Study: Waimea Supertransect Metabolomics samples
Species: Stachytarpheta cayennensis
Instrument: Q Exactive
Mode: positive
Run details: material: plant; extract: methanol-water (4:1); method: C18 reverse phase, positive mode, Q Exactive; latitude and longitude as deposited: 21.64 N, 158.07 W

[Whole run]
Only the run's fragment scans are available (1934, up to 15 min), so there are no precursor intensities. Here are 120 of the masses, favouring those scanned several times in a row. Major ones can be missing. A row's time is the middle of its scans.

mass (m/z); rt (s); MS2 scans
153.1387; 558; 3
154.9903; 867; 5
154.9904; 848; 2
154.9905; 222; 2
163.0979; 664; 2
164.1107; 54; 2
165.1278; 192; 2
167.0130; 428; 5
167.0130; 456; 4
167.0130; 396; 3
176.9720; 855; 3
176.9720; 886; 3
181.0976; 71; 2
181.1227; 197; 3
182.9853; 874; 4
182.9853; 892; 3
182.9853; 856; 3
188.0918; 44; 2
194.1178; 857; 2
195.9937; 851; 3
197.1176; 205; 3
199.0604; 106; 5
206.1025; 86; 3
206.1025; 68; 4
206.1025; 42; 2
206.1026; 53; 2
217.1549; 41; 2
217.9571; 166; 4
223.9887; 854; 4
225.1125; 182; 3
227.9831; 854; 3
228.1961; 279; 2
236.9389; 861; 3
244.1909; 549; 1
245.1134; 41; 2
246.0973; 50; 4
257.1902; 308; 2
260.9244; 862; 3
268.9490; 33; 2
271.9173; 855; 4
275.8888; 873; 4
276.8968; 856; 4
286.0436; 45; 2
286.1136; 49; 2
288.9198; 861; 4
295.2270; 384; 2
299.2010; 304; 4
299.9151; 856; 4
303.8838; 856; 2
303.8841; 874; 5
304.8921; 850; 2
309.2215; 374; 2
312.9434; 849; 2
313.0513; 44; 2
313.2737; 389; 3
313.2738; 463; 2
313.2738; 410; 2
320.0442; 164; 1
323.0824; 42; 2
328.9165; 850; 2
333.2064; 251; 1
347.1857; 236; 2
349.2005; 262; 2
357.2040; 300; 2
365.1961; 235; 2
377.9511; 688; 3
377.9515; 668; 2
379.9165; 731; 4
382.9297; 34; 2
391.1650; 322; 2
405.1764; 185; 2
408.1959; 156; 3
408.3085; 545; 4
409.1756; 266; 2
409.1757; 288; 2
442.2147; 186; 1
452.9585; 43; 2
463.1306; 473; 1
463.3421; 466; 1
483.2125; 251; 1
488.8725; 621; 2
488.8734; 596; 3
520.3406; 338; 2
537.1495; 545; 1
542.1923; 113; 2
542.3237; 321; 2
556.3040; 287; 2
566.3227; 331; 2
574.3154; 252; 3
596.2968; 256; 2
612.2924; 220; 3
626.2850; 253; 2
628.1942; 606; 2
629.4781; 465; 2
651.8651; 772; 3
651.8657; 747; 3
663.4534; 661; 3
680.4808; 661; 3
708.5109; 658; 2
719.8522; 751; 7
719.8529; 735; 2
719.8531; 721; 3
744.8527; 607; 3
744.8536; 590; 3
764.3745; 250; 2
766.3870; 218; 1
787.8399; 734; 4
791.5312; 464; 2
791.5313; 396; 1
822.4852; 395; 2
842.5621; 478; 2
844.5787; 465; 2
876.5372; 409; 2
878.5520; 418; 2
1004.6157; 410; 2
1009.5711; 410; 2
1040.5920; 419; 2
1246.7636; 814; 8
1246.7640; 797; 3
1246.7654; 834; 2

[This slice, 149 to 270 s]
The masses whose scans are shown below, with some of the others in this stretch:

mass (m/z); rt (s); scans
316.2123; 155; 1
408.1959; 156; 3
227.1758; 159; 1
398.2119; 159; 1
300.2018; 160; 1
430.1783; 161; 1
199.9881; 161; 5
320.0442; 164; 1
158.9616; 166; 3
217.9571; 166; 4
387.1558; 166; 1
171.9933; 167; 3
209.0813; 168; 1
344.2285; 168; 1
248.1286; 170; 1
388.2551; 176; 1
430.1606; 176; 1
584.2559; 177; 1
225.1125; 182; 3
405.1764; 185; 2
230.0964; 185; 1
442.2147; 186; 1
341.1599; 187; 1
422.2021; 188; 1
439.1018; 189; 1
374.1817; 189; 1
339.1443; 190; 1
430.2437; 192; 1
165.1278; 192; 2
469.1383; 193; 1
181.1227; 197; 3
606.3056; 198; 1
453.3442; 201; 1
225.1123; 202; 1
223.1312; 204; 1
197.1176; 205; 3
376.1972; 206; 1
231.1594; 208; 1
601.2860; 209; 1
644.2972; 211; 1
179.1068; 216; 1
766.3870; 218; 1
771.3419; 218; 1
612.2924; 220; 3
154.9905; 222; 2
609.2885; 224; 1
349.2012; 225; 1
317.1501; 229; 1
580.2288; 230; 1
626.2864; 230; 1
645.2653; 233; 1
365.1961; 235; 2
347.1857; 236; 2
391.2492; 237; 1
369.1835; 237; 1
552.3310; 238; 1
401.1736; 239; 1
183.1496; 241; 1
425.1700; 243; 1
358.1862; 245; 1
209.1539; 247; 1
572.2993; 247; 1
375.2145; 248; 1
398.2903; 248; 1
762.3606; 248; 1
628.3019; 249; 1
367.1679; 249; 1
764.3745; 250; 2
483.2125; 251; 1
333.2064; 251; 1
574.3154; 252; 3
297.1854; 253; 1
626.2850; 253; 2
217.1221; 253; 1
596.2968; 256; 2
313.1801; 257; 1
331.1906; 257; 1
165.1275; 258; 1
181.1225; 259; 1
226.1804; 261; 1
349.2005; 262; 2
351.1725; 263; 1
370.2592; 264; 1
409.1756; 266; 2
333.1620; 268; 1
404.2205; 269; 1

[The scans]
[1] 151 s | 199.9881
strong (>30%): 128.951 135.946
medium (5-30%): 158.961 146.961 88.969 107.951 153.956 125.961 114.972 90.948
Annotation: Reads as inorganic or metal-containing ion. Confidence 0.80.

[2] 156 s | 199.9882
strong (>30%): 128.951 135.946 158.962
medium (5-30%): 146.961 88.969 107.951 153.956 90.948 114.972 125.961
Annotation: Reads as inorganic or metal-containing ion. Confidence 0.80.

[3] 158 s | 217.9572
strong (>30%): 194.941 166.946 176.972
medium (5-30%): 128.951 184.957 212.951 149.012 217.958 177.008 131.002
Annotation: Reads as inorganic or metal-containing ion. Confidence 0.80.

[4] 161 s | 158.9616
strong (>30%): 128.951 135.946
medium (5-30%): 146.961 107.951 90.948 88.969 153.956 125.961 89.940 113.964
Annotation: Reads as salt cluster ion. Confidence 0.80.

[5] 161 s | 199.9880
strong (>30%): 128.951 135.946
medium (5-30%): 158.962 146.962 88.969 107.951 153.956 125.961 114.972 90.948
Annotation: Reads as inorganic or metal-containing ion. Confidence 0.80.

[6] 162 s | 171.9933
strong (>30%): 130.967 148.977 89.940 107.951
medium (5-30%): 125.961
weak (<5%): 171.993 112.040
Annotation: Reads as inorganic or metal-containing ion. Confidence 0.80.

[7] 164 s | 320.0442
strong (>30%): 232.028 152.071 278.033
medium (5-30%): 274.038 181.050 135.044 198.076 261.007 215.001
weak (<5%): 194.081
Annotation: C11H14NO8S+; most likely C11H13NO8S as [M+H]+. No structure assigned. Confidence 1.00.
Peak formulas, by exact mass:
  278.033 C9H12NO7S+ loss of C2H2O
  274.038 C10H12NO6S+ loss of CH2O2
  261.007 C9H9O7S+ loss of C2H5NO
  232.028 C8H10NO5S+ loss of C3H4O3
  215.001 C8H7O5S+ loss of C3H7NO3
  198.076 C9H12NO4+ loss of C2H2O4S
  181.050 C9H9O4+ loss of C2H5NO4S
  152.071 C8H10NO2+ loss of C3H4O6S
  135.044 C8H7O2+ loss of C3H7NO6S
Possible structures for C11H13NO8S [M+H]+ (probability):
  15% CC(=O)NC(Cc1ccc(O)c(OS(=O)(=O)O)c1)C(=O)O (in silico)
  6% CC(=O)NC(Cc1ccc(OS(=O)(=O)O)c(O)c1)C(=O)O (in silico)
  79% not listed

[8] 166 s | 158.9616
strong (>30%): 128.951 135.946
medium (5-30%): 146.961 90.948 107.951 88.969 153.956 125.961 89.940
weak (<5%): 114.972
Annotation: Reads as salt cluster ion. Confidence 0.80.

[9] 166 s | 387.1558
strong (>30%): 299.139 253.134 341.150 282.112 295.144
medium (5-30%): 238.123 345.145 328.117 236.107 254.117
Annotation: C20H23N2O6+; most likely C20H22N2O6 as [M+H]+. No structure assigned. Confidence 0.91.
Peak formulas, by exact mass:
  345.145 C18H21N2O5+ loss of C2H2O
  341.150 C19H21N2O4+ loss of CH2O2
  299.139 C17H19N2O3+ loss of C3H4O3
  253.134 C16H17N2O+ loss of C4H6O5
  238.123 C16H16NO+ loss of C4H7NO5

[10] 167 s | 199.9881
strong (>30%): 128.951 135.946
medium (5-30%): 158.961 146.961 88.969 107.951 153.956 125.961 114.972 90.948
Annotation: Reads as inorganic or metal-containing ion. Confidence 0.80.

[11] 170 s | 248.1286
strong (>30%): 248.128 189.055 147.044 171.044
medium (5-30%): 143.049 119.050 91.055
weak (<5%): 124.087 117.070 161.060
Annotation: The ion is C14H18NO3+. Confidence 0.97.
Peak formulas, by exact mass:
  248.128 C14H18NO3+ (precursor)
  189.055 C11H9O3+ loss of C3H9N
  171.044 C11H7O2+
  147.044 C9H7O2+ loss of C5H11NO
  143.049 C10H7O+ loss of C4H11NO2
  119.050 C8H7O+ loss of C6H11NO2
  91.055 C7H7+ loss of C7H11NO3

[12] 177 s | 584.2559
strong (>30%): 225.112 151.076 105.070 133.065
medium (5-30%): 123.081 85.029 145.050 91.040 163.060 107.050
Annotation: C24H42NO15+; most likely C24H38O15 as [M+NH4]+. No structure assigned. Confidence 0.99.
Peak formulas, by exact mass:
  225.112 C12H17O4+
  163.060 C6H11O5+
  151.076 C9H11O2+
  145.050 C6H9O4+
  133.065 C9H9O+
  123.081 C8H11O+
  107.050 C7H7O+
  105.070 C8H9+
  91.040 C3H7O3+
  85.029 C4H5O2+

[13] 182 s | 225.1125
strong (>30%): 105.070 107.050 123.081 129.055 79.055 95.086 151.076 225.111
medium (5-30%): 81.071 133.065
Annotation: The ion is C12H17O4+. Confidence 1.00.
Peak formulas, by exact mass:
  225.111 C12H17O4+ (precursor)
  151.076 C9H11O2+ loss of C3H6O2
  133.065 C9H9O+ loss of C3H8O3
  129.055 C6H9O3+ loss of C6H8O
  123.081 C8H11O+ loss of C4H6O3
  107.050 C7H7O+ loss of C5H10O3
  105.070 C8H9+ loss of C4H8O4
  95.086 C7H11+ loss of C5H6O4
  81.071 C6H9+ loss of C6H8O4
  79.055 C6H7+ loss of C6H10O4

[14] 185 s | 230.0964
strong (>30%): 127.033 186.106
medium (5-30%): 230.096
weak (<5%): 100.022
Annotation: Level 2: Ergothioneine | C9H15N3O2S | [M+H]+ | C(Cc1c[nH]c(=S)[nH]1)(C(=O)[O-])[N+](C)(C)C.
Peak formulas, by exact mass:
  230.096 C9H16N3O2S+ (precursor)
  186.106 C8H16N3S+ loss of CO2
  127.033 C5H7N2S+ loss of C4H9NO2
  100.022 C4H6NS+ loss of C5H10N2O2

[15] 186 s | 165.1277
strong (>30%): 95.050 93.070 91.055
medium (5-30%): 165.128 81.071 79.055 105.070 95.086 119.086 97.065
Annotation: The ion is C11H17O+. Confidence 1.00.
Peak formulas, by exact mass:
  165.128 C11H17O+ (precursor)
  119.086 C9H11+ loss of C2H6O
  105.070 C8H9+ loss of C3H8O
  97.065 C6H9O+ loss of C5H8
  95.086 C7H11+ loss of C4H6O
  95.050 C6H7O+ loss of C5H10
  93.070 C7H9+ loss of C4H8O
  91.055 C7H7+ loss of C4H10O
  81.071 C6H9+ loss of C5H8O
  79.055 C6H7+ loss of C5H10O

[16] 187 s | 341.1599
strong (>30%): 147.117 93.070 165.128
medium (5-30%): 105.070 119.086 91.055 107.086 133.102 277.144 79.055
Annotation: The ion is C17H25O7+. Confidence 0.98.
Peak formulas, by exact mass:
  277.144 C16H21O4+ loss of CH2O2 + H2O
  165.128 C11H17O+ loss of C6H8O6
  147.117 C11H15+ loss of C6H10O7
  133.102 C10H13+
  119.086 C9H11+
  107.086 C8H11+
  105.070 C8H9+
  93.070 C7H9+
  91.055 C7H7+
  79.055 C6H7+

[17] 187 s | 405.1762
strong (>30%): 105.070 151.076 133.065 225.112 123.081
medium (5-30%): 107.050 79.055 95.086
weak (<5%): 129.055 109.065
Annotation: The ion is C18H29O10+. This ion alone may not settle the call. Confidence 0.96.
Peak formulas, by exact mass:
  225.112 C12H17O4+ loss of C6H12O6
  151.076 C9H11O2+
  133.065 C9H9O+
  129.055 C6H9O3+
  123.081 C8H11O+
  109.065 C7H9O+
  107.050 C7H7O+
  105.070 C8H9+
  95.086 C7H11+
  79.055 C6H7+

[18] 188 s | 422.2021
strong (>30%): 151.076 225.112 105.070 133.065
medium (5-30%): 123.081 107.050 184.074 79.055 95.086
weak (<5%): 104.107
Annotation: C18H32NO10+; most likely C18H28O10 as [M+NH4]+. No structure assigned. Confidence 0.99. Likely class: Prenol lipids.
Peak formulas, by exact mass:
  225.112 C12H17O4+ loss of C6H15NO6
  151.076 C9H11O2+
  133.065 C9H9O+
  123.081 C8H11O+
  107.050 C7H7O+
  105.070 C8H9+
  95.086 C7H11+
  79.055 C6H7+

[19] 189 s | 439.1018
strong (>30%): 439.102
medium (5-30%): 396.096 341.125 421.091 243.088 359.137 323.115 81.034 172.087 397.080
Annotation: The ion is C17H20N4O8P+. Confidence 1.00.
Peak formulas, by exact mass:
  439.102 C17H20N4O8P+ (precursor)
  421.091 C17H18N4O7P+ loss of H2O
  397.080 C16H18N2O8P+ loss of CH2N2
  396.096 C16H19N3O7P+ loss of HNCO
  359.137 C17H19N4O5+ loss of HPO3
  341.125 C17H17N4O4+ loss of H3PO4
  172.087 C10H10N3+
  81.034 C5H5O+

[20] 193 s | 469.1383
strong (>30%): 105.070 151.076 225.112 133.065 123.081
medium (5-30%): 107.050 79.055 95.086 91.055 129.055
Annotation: Small ions: 129.055 C6H9O3+, 123.081 C8H11O+, 107.050 C7H7O+, 105.070 C8H9+, 95.086 C7H11+, 79.055 C6H7+. Ranked ion formulas (unconfirmed): C27H21N2O6+ 0.10. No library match.

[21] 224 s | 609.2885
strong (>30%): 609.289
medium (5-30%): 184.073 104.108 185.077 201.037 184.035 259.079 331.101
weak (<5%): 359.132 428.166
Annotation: Small ions: 104.108 C5H14NO+. No confident formula. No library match.

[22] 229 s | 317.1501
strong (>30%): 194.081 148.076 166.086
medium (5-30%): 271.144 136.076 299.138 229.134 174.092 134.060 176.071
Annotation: C17H21N2O4+; most likely C17H20N2O4 as [M+H]+. No structure assigned. Confidence 0.85.
Peak formulas, by exact mass:
  271.144 C16H19N2O2+ loss of CH2O2
  229.134 C14H17N2O+ loss of C3H4O3
  194.081 C10H12NO3+ loss of C7H9NO
  176.071 C10H10NO2+ loss of C7H11NO2
  174.092 C11H12NO+ loss of C6H9NO3
  166.086 C9H12NO2+ loss of C8H9NO2
  148.076 C9H10NO+ loss of C8H11NO3
  136.076 C8H10NO+ loss of C9H11NO3
  134.060 C8H8NO+ loss of C9H13NO3
Possible structures for C17H20N2O4 [M+H]+ (probability):
  13% Cc1c(C=O)[nH]c(Cc2[nH]c(C=O)c(C)c2CCC(=O)O)c1C (in silico)
  3% Cc1c(C=O)[nH]c(Cc2[nH]c(C=O)c(CCC(=O)O)c2C)c1C (in silico)
  84% not listed

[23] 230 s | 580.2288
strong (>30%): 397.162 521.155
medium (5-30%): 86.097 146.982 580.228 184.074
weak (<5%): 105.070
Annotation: Losses from the precursor: C3H9N to 521.155. Small ions: 86.097 C5H12N+. Ranked ion formulas (unconfirmed): C26H40NNaO10P+ 0.26. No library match.

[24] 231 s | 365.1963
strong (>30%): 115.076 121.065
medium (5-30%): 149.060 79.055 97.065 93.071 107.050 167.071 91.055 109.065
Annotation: The ion is C20H29O6+. Confidence 0.99.
Peak formulas, by exact mass:
  167.071 C9H11O3+ loss of C11H18O3
  149.060 C9H9O2+
  121.065 C8H9O+
  115.076 C6H11O2+
  109.065 C7H9O+
  107.050 C7H7O+
  97.065 C6H9O+
  93.071 C7H9+
  91.055 C7H7+
  79.055 C6H7+

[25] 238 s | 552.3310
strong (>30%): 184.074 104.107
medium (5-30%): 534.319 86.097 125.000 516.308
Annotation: A weak lead: LPC 18:2;O2, C26H50NO9P, [M+H]+. Confidence 0.91.
Peak formulas, by exact mass:
  534.319 C26H49NO8P+ loss of H2O
  184.074 C5H15NO4P+
  125.000 C2H6O4P+
  104.107 C5H14NO+
  86.097 C5H12N+

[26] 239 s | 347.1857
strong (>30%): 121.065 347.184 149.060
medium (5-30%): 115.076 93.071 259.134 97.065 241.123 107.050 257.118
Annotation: The ion is C20H27O5+. Confidence 1.00.
Peak formulas, by exact mass:
  347.184 C20H27O5+ (precursor)
  259.134 C16H19O3+ loss of C4H8O2
  257.118 C16H17O3+ loss of C4H10O2
  241.123 C16H17O2+ loss of C4H10O3
  149.060 C9H9O2+ loss of C11H18O3
  121.065 C8H9O+
  115.076 C6H11O2+
  107.050 C7H7O+
  97.065 C6H9O+
  93.071 C7H9+

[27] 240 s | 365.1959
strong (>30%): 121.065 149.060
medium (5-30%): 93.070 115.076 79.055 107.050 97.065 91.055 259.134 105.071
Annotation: The ion is C20H29O6+. Confidence 0.99.
Peak formulas, by exact mass:
  259.134 C16H19O3+ loss of C4H10O3
  149.060 C9H9O2+
  121.065 C8H9O+
  115.076 C6H11O2+
  107.050 C7H7O+
  105.071 C8H9+
  97.065 C6H9O+
  93.070 C7H9+
  91.055 C7H7+
  79.055 C6H7+

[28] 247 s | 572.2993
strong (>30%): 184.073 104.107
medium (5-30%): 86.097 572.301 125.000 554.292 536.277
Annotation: Small ions: 104.107 C5H14NO+, 86.097 C5H12N+. No confident formula. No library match.

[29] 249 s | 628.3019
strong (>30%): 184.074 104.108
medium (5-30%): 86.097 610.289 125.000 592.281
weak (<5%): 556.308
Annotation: C34H41F3N3O5+ fits the precursor's mass; [M+H]+ of C34H40F3N3O5. Structure not assigned.
Peak formulas, by exact mass:
  610.289 C34H39F3N3O4+ loss of H2O
  592.281 C34H37F3N3O3+ loss of 2 H2O
  104.108 C5H14NO+
  86.097 C5H12N+

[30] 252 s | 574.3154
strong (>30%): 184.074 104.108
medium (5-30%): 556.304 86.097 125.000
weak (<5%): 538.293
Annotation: C28H49NO9P+; most likely C28H48NO9P as [M+H]+. No structure assigned. Confidence 0.91.
Peak formulas, by exact mass:
  556.304 C28H47NO8P+ loss of H2O
  184.074 C5H15NO4P+
  125.000 C2H6O4P+
  104.108 C5H14NO+
  86.097 C5H12N+

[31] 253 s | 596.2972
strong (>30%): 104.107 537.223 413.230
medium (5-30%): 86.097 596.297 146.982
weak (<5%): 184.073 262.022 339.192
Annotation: Appears at about the same time as scan 30, and together they fit one molecule, C28H48NO9P, as [M+H]+ there and [M+Na]+ here. So this ion is probably C28H48NNaO9P+.
Peak formulas, by exact mass:
  596.297 C28H48NNaO9P+ (precursor)
  537.223 C25H39NaO9P+ loss of C3H9N
  146.982 C2H5NaO4P+
  104.107 C5H14NO+
  86.097 C5H12N+

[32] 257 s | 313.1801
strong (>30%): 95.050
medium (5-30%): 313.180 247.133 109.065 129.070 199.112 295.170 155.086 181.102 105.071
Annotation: The ion is C20H25O3+. Confidence 1.00.
Peak formulas, by exact mass:
  313.180 C20H25O3+ (precursor)
  295.170 C20H23O2+ loss of H2O
  247.133 C15H19O3+ loss of C5H6
  199.112 C14H15O+ loss of C6H10O2
  181.102 C14H13+ loss of C6H12O3
  155.086 C12H11+ loss of C8H14O3
  129.070 C10H9+ loss of C10H16O3
  109.065 C7H9O+
  105.071 C8H9+
  95.050 C6H7O+

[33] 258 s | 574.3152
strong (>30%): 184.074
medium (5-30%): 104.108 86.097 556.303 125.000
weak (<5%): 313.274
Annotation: C28H49NO9P+; most likely C28H48NO9P as [M+H]+. No structure assigned. Confidence 0.91.
Peak formulas, by exact mass:
  184.074 C5H15NO4P+
  125.000 C2H6O4P+
  104.108 C5H14NO+
  86.097 C5H12N+

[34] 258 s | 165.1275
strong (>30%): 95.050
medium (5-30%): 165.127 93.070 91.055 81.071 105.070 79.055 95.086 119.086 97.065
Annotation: The ion is C11H17O+. Confidence 1.00.
Peak formulas, by exact mass:
  165.127 C11H17O+ (precursor)
  119.086 C9H11+ loss of C2H6O
  105.070 C8H9+ loss of C3H8O
  97.065 C6H9O+ loss of C5H8
  95.086 C7H11+ loss of C4H6O
  95.050 C6H7O+ loss of C5H10
  93.070 C7H9+ loss of C4H8O
  91.055 C7H7+ loss of C4H10O
  81.071 C6H9+ loss of C5H8O
  79.055 C6H7+ loss of C5H10O

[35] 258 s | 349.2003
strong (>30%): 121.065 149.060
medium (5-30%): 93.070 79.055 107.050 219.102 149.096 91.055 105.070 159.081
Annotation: The ion is C20H29O5+. Confidence 1.00.
Peak formulas, by exact mass:
  219.102 C13H15O3+ loss of C7H14O2
  159.081 C11H11O+ loss of C9H18O4
  149.096 C10H13O+
  149.060 C9H9O2+
  121.065 C8H9O+
  107.050 C7H7O+
  105.070 C8H9+
  93.070 C7H9+
  91.055 C7H7+
  79.055 C6H7+

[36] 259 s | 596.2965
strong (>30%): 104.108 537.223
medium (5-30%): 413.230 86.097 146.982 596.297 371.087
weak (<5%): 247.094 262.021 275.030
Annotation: Appears at about the same time as scan 30, and together they fit one molecule, C28H48NO9P, as [M+H]+ there and [M+Na]+ here. The ion is then C28H48NNaO9P+.
Peak formulas, by exact mass:
  596.297 C28H48NNaO9P+ (precursor)
  537.223 C25H39NaO9P+ loss of C3H9N
  371.087 C14H21NaO8P+
  146.982 C2H5NaO4P+
  104.108 C5H14NO+
  86.097 C5H12N+

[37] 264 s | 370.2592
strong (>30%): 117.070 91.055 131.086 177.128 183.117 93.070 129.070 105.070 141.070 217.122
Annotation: C20H36NO5+; most likely C20H32O5 as [M+NH4]+. No structure assigned. Confidence 0.94.
Peak formulas, by exact mass:
  183.117 C14H15+
  177.128 C12H17O+ loss of C8H19NO4
  141.070 C11H9+
  131.086 C10H11+
  129.070 C10H9+
  117.070 C9H9+
  105.070 C8H9+
  93.070 C7H9+
  91.055 C7H7+

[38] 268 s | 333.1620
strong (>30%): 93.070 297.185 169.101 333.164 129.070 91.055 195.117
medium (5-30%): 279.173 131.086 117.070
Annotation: Losses from the precursor: HCl to 297.185. Small ions: 169.101 C13H13+, 131.086 C10H11+, 129.070 C10H9+, 117.070 C9H9+, 93.070 C7H9+, 91.055 C7H7+. Ranked ion formulas (unconfirmed): C20H26ClO2+ 0.48. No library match.

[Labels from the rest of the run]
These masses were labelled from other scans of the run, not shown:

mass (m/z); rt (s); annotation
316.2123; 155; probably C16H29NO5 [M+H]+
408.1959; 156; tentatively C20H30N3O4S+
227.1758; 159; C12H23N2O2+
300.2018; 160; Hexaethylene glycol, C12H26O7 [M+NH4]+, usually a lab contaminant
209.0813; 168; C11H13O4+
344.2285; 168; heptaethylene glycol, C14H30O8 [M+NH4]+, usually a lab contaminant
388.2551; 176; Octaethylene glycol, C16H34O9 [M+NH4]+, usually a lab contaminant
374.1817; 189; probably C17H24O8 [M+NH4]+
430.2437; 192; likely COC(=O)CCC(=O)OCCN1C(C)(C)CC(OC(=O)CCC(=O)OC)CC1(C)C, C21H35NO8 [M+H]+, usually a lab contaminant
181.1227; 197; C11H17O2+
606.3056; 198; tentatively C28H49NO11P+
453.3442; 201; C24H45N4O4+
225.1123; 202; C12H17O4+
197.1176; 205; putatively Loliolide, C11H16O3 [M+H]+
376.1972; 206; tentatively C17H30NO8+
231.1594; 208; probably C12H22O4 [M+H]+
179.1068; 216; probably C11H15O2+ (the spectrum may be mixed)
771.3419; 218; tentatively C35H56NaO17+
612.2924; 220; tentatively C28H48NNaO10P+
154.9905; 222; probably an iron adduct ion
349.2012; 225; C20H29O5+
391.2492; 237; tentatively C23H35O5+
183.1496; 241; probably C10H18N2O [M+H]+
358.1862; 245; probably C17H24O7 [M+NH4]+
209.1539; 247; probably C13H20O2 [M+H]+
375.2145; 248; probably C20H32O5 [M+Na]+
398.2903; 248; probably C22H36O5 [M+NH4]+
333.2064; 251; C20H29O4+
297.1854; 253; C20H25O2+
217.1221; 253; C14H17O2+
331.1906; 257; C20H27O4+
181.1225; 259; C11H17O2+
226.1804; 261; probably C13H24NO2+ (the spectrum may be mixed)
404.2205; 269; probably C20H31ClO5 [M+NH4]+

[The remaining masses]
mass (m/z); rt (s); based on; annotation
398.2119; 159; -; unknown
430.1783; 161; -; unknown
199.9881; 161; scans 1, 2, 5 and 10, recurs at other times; probably an inorganic or metal-containing ion (perhaps background, or a peak's tail)
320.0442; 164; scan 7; probably C11H13NO8S [M+H]+
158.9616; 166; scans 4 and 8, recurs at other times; probably a salt cluster ion (perhaps background, or a peak's tail)
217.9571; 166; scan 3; probably an inorganic or metal-containing ion
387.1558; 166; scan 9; probably C20H22N2O6 [M+H]+
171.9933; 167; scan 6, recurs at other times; probably an inorganic or metal-containing ion (perhaps background, or a peak's tail)
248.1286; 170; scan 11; C14H18NO3+
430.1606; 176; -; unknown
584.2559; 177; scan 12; probably C24H38O15 [M+NH4]+
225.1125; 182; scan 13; C12H17O4+
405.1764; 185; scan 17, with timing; probably [M+H]+ of the molecule that gives 422.2021 (C18H28O10)
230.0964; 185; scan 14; putatively Ergothioneine, C9H15N3O2S [M+H]+
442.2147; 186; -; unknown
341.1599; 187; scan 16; C17H25O7+
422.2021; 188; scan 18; probably C18H28O10 [M+NH4]+
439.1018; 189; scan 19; C17H20N4O8P+
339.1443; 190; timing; probably [M+H-H2O]+ of the molecule that gives 374.1817 (C17H24O8)
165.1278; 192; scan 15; C11H17O+
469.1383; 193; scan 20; unknown
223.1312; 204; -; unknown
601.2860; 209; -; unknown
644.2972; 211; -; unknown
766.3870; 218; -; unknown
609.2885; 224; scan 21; unknown
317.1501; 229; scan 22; probably C17H20N2O4 [M+H]+
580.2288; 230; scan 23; unknown
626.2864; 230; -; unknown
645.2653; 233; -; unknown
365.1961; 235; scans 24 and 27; C20H29O6+
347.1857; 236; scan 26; C20H27O5+
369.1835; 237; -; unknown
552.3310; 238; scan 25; tentatively LPC 18:2;O2, C26H50NO9P [M+H]+
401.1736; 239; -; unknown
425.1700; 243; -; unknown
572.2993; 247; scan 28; unknown
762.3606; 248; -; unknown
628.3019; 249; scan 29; probably C34H40F3N3O5 [M+H]+
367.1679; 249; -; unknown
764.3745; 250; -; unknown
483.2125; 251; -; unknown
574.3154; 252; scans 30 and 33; probably C28H48NO9P [M+H]+
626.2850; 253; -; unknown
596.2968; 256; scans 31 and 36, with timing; probably [M+Na]+ of the molecule that gives 574.3154 (C28H48NO9P)
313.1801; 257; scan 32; C20H25O3+
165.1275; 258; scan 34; C11H17O+
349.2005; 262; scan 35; C20H29O5+
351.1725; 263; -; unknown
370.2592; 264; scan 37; probably C20H32O5 [M+NH4]+
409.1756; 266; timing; probably [M+Na]+ of the molecule that gives 404.2205 (C20H31ClO5)
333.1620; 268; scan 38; unknown

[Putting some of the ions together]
- At 188 s, 2 masses probably come from one molecule, C18H28O10: 422.2021 [M+NH4]+ and 405.1764 [M+H]+.
- At 189 s, 2 masses probably come from one molecule, C17H24O8: 374.1817 [M+NH4]+ and 339.1443 [M+H-H2O]+.
- At 252 s, 2 masses probably come from one molecule, C28H48NO9P: 574.3154 [M+H]+ and 596.2968 [M+Na]+.
- At 269 s, 2 masses probably come from one molecule, C20H31ClO5: 404.2205 [M+NH4]+ and 409.1756 [M+Na]+.